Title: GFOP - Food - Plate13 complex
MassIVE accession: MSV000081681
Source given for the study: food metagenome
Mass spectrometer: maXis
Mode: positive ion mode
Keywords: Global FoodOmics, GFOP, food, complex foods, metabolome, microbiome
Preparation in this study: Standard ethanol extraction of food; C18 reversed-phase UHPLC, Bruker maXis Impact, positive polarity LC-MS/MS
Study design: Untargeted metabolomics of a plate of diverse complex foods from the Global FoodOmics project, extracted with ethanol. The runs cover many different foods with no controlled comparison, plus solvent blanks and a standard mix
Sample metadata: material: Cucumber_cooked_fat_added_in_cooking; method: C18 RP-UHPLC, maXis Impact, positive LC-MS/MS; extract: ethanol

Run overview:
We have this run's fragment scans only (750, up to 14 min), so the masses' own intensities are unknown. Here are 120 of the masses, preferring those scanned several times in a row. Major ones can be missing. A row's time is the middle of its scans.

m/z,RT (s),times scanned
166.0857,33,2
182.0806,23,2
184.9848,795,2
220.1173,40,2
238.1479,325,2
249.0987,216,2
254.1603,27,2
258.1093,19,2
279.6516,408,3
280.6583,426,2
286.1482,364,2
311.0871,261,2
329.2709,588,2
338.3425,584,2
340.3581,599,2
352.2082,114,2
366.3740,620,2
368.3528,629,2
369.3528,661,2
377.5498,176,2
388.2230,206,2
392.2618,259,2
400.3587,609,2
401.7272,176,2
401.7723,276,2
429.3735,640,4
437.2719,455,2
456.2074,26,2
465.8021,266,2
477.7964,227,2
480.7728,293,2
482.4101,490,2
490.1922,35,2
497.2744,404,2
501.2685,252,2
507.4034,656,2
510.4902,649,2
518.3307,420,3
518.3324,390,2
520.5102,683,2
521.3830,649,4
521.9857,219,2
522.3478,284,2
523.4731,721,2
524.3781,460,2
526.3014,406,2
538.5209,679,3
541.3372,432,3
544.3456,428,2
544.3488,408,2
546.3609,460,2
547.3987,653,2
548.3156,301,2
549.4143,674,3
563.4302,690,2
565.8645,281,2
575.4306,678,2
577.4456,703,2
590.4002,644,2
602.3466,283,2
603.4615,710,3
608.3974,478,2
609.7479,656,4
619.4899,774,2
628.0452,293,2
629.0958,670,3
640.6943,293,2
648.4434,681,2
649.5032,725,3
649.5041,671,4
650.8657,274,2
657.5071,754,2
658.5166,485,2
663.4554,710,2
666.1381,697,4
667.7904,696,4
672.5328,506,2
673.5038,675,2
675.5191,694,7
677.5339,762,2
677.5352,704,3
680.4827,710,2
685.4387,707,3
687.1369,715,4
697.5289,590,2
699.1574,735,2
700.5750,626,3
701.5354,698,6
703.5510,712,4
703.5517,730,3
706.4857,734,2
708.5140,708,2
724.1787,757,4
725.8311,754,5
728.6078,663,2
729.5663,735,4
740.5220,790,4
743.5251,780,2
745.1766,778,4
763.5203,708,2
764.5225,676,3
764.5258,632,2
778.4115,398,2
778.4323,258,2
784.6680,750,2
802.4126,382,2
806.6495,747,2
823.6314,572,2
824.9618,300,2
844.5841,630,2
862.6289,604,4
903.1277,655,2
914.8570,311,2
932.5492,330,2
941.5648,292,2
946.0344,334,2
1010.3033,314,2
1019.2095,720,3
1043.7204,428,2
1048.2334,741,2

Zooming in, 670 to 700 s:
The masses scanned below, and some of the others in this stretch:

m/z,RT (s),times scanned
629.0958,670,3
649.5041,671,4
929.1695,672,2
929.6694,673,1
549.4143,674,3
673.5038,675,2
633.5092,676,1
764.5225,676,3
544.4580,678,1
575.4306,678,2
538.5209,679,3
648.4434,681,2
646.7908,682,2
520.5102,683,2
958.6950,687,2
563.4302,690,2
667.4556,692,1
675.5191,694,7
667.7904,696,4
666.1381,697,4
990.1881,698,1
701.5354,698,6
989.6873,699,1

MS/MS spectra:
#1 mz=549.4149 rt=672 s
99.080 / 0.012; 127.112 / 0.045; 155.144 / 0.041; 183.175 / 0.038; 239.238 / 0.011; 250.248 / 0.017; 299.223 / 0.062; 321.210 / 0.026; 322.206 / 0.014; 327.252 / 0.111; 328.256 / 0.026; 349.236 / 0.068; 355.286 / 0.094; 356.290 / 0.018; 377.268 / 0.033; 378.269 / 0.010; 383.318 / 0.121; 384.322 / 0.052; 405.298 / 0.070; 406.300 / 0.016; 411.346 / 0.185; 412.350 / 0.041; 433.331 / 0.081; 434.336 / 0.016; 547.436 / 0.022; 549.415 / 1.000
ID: Ion formula probably C31H58NaO6+.
Annotated peaks: 99.080 C6H11O+ | 127.112 C8H15O+ | 155.144 C10H19O+ | 183.175 C12H23O+ | 239.238 C16H31O+ | 349.236 C19H34NaO4+ | 377.268 C21H38NaO4+ (loss of C10H20O2) | 405.298 C23H42NaO4+ (loss of C8H16O2) | 433.331 C25H46NaO4+ (loss of C6H12O2) | 549.415 precursor

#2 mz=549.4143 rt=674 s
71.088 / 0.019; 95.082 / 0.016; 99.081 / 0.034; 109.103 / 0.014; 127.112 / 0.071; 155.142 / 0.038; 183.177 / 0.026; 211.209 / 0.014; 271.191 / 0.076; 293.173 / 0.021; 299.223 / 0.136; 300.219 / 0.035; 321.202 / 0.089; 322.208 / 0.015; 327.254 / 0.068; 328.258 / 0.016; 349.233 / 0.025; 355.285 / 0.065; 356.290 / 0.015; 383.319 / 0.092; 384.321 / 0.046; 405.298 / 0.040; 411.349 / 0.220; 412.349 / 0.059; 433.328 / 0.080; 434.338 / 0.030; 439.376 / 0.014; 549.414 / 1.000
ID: Ion formula probably C31H58NaO6+.
Annotated peaks: 99.081 C6H11O+ | 109.103 C8H13+ | 127.112 C8H15O+ | 155.142 C10H19O+ | 321.202 C17H30NaO4+ | 349.233 C19H34NaO4+ | 383.319 C23H43O4+ (loss of C8H15NaO2) | 405.298 C23H42NaO4+ (loss of C8H16O2) | 433.328 C25H46NaO4+ (loss of C6H12O2) | 549.414 precursor

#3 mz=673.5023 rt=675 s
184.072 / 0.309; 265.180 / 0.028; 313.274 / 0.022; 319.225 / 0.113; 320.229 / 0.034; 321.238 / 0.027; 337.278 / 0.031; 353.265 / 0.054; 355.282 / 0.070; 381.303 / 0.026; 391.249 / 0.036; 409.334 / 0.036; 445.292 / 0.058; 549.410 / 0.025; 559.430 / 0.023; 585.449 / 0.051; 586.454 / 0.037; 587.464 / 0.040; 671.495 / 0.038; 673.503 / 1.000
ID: Tentative formulas, best first: C41H69O7+, score 0.30; C39H70NaO7+, score 0.15.

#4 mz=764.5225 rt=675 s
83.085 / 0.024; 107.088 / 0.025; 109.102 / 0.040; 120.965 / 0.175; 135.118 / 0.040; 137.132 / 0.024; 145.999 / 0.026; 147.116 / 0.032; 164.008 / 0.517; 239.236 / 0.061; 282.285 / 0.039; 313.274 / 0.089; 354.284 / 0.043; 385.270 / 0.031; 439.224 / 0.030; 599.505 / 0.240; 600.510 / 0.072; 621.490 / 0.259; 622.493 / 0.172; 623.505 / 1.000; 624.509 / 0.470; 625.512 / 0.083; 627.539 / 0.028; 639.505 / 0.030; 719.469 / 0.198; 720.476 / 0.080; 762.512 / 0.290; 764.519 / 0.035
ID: [M+H]+ of PE 38:6, C43H74NO8P (rule-based lipid annotation).
Annotated peaks: 135.118 C10H15+ | 239.236 C16H31O+ | 313.274 C19H37O3+ | 599.505 C39H67O4+ (loss of C4H8NO4P) | 622.493 C37H69NO4P+ (loss of C6H6O4) | 623.505 C41H67O4+ (loss of C2H8NO4P) | 719.469 C41H68O8P+ (loss of C2H7N) | 764.519 precursor

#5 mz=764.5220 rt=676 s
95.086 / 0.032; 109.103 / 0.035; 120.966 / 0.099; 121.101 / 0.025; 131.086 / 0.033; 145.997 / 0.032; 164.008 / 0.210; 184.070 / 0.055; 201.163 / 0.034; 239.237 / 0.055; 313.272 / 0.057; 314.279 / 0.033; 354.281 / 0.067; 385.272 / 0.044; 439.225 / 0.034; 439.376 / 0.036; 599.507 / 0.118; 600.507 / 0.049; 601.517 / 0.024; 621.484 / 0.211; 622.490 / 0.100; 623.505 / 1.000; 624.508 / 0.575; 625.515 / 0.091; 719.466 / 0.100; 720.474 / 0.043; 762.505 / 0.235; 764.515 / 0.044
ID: The ion is C43H75NO8P+. Confidence 0.99.
Annotated peaks: 239.237 C16H31O+ | 313.272 C19H37O3+ | 354.281 C24H36NO+ | 599.507 C39H67O4+ (loss of C4H8NO4P) | 623.505 C41H67O4+ (loss of C2H8NO4P) | 624.508 C37H71NO4P+ (loss of C6H4O4) | 719.466 C41H68O8P+ (loss of C2H7N) | 764.515 precursor

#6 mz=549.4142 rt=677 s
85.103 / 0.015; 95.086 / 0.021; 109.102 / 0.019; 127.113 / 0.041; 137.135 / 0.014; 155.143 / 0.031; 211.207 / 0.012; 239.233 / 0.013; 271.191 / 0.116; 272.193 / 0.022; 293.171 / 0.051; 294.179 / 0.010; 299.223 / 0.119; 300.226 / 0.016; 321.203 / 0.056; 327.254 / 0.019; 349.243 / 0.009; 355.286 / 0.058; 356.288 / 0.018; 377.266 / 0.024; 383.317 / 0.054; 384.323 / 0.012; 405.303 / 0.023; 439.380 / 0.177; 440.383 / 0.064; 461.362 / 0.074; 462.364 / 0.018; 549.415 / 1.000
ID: Ion formula probably C31H58NaO6+.
Annotated peaks: 85.103 C6H13+ | 95.086 C7H11+ | 109.102 C8H13+ | 127.113 C8H15O+ | 155.143 C10H19O+ | 211.207 C14H27O+ | 293.171 C15H26NaO4+ | 299.223 C17H31O4+ | 321.203 C17H30NaO4+ | 377.266 C21H38NaO4+ (loss of C10H20O2) | 549.415 precursor

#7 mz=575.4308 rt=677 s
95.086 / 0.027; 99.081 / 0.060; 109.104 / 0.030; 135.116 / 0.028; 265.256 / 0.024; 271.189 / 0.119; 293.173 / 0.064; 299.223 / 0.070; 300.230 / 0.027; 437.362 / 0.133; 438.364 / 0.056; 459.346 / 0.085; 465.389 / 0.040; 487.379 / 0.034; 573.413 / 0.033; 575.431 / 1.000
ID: Ion formula probably C33H60NaO6+.
Annotated peaks: 95.086 C7H11+ | 99.081 C6H11O+ | 265.256 C18H33O+ | 299.223 C17H31O4+ | 459.346 C27H48NaO4+ (loss of C6H12O2) | 575.431 precursor

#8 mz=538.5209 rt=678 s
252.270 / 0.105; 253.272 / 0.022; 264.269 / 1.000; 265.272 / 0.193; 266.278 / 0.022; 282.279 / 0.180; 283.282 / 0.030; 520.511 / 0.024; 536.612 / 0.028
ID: The fragments point to ceramide: Cer 18:1;O2/16:0, C34H67NO3, [M+H]+.
Annotated peaks: 252.270 C17H34N+ | 264.269 C18H34N+ | 282.279 C18H36NO+

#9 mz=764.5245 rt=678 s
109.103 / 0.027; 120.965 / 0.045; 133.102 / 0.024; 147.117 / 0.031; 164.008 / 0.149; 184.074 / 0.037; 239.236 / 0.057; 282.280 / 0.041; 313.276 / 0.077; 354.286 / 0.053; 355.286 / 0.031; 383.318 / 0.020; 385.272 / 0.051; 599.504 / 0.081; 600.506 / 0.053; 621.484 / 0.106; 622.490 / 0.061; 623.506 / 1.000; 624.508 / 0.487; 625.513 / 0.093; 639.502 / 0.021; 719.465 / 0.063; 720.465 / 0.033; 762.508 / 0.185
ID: Lipid: PE 38:6 (C43H74NO8P, [M+H]+).
Annotated peaks: 239.236 C16H31O+ | 282.280 C18H36NO+ | 313.276 C19H37O3+ | 599.504 C39H67O4+ (loss of C4H8NO4P) | 600.506 C35H71NO4P+ (loss of C8H4O4) | 623.506 C41H67O4+ (loss of C2H8NO4P) | 719.465 C41H68O8P+ (loss of C2H7N)

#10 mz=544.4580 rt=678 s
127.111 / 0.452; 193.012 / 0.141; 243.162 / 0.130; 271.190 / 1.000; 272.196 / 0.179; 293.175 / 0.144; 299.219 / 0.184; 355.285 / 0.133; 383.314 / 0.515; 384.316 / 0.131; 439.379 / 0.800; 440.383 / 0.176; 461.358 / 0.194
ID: Ion C31H62NO6+, likely [M+NH4]+ of C31H58O6; structure open. Confidence 0.96. Likely class: Glycerolipids.
Annotated peaks: 127.111 C8H15O+ | 271.190 C15H27O4+ | 293.175 C17H25O4+ | 299.219 C17H31O4+ | 355.285 C21H39O4+ (loss of C10H23NO2) | 383.314 C23H43O4+ (loss of C8H19NO2) | 439.379 C27H51O4+ (loss of C4H11NO2)

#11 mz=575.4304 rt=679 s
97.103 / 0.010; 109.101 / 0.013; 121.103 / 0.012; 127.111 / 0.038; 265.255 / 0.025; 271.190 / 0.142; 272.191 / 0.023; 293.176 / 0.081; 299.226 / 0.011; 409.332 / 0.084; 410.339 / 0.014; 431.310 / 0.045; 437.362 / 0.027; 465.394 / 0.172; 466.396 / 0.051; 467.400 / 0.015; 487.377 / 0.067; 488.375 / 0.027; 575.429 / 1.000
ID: Ion C33H60NaO6+, likely [M+Na]+ of C33H60O6; structure open. Confidence 0.98.
Annotated peaks: 97.103 C7H13+ | 109.101 C8H13+ | 121.103 C9H13+ | 127.111 C8H15O+ | 265.255 C18H33O+ | 431.310 C25H44NaO4+ (loss of C8H16O2) | 575.429 precursor

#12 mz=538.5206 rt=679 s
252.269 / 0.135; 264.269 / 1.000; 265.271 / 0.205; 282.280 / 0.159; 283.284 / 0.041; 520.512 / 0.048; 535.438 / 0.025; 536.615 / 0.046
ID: Fragments are those of a ceramide. Mass fits Cer 18:1;O2/16:0, C34H67NO3, as [M+H]+.
Annotated peaks: 252.269 C17H34N+ | 264.269 C18H34N+ | 282.280 C18H36NO+ | 520.512 C34H66NO2+ (loss of H2O)

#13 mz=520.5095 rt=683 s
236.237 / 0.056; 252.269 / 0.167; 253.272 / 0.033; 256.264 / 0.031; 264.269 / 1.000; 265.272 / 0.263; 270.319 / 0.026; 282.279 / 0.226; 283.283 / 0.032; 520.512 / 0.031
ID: Appears at about the same time as scan 8, and the two masses fit one molecule, C34H67NO3, as [M+H]+ there and [M+H-H2O]+ here. ceramide; Cer 18:1;O2/16:0; C34H67NO3; [M+H-H2O]+.
Annotated peaks: 236.237 C16H30N+ | 252.269 C17H34N+ | 264.269 C18H34N+ | 282.279 C18H36NO+ | 520.512 precursor

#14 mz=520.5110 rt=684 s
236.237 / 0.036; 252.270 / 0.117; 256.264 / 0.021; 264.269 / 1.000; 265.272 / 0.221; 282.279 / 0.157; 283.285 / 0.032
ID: Comes out with scan 8, and together they fit one molecule, C34H67NO3, as [M+H]+ there and [M+H-H2O]+ here. Cer 18:1;O2/16:0, C34H67NO3, [M+H-H2O]+; ceramide by its class-specific fragments.
Annotated peaks: 252.270 C17H34N+ | 264.269 C18H34N+ | 282.279 C18H36NO+

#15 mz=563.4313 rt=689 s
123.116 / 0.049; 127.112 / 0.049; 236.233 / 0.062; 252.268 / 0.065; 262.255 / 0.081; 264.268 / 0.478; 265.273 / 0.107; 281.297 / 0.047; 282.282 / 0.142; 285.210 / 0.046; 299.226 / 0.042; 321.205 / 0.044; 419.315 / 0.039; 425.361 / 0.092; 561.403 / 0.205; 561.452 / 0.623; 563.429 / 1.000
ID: The ion is C32H60NaO6+. This scan alone may not settle the call. Some main peaks are unassigned, so the spectrum may be mixed.

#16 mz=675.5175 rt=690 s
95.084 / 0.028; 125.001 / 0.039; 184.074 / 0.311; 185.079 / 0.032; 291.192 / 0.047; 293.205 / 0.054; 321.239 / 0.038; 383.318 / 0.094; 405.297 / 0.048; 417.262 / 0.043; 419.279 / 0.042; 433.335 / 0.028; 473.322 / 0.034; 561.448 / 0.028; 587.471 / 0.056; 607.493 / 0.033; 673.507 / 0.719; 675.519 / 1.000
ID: Tentative formulas, best first: C39H72NaO7+, score 0.24.

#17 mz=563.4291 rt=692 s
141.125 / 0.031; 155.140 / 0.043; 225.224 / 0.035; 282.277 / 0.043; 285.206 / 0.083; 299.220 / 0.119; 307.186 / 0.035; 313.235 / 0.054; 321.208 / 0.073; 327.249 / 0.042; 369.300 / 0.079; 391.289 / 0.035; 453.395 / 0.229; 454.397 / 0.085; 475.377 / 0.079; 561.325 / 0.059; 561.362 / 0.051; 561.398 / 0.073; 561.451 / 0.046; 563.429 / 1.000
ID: Ion formula probably C32H60NaO6+.
Annotated peaks: 307.186 C16H28NaO4+ | 327.249 C17H36NaO4+ | 563.429 precursor

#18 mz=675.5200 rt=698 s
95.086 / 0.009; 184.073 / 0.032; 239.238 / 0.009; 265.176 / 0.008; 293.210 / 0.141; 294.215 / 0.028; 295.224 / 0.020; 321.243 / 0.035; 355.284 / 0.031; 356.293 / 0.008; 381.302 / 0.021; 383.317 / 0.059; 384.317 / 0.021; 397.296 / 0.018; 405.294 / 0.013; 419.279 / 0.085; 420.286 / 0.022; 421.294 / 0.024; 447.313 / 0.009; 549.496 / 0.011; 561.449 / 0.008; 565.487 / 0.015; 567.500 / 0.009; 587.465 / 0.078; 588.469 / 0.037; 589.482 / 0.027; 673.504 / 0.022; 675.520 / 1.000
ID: Ion formula probably C39H72NaO7+.
Annotated peaks: 95.086 C7H11+ | 239.238 C16H31O+ | 265.176 C14H26NaO3+ | 405.294 C23H42NaO4+ | 419.279 C23H40NaO5+ | 447.313 C25H44NaO5+ | 549.496 C37H66NaO+ (loss of C2H6O6) | 675.520 precursor

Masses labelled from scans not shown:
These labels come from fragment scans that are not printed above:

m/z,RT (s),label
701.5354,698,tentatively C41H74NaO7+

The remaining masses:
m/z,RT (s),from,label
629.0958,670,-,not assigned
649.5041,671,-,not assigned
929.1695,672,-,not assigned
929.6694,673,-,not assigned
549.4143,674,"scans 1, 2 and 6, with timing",probably [M+Na]+ of the molecule that gives 544.4580 (C31H58O6)
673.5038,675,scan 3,not assigned
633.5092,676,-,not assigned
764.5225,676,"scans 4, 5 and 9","PE 38:6, C43H74NO8P [M+H]+"
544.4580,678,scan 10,probably C31H58O6 [M+NH4]+
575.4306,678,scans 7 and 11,probably C33H60O6 [M+Na]+
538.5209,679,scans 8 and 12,"Cer 18:1;O2/16:0, C34H67NO3 [M+H]+"
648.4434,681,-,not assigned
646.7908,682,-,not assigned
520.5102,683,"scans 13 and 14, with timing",probably [M+H-H2O]+ of the molecule that gives 538.5209 (Cer 18:1;O2/16:0)
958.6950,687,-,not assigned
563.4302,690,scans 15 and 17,probably C32H60NaO6+ (the spectrum may be mixed)
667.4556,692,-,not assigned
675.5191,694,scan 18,tentatively C39H72NaO7+
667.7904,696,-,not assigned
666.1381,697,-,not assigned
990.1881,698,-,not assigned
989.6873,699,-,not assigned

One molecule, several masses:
- At 678 s, 2 masses probably come from one molecule, C31H58O6: 544.4580 [M+NH4]+ and 549.4143 [M+Na]+.
- At 679 s, 2 masses probably come from one molecule, Cer 18:1;O2/16:0 (C34H67NO3): 538.5209 [M+H]+ and 520.5102 [M+H-H2O]+.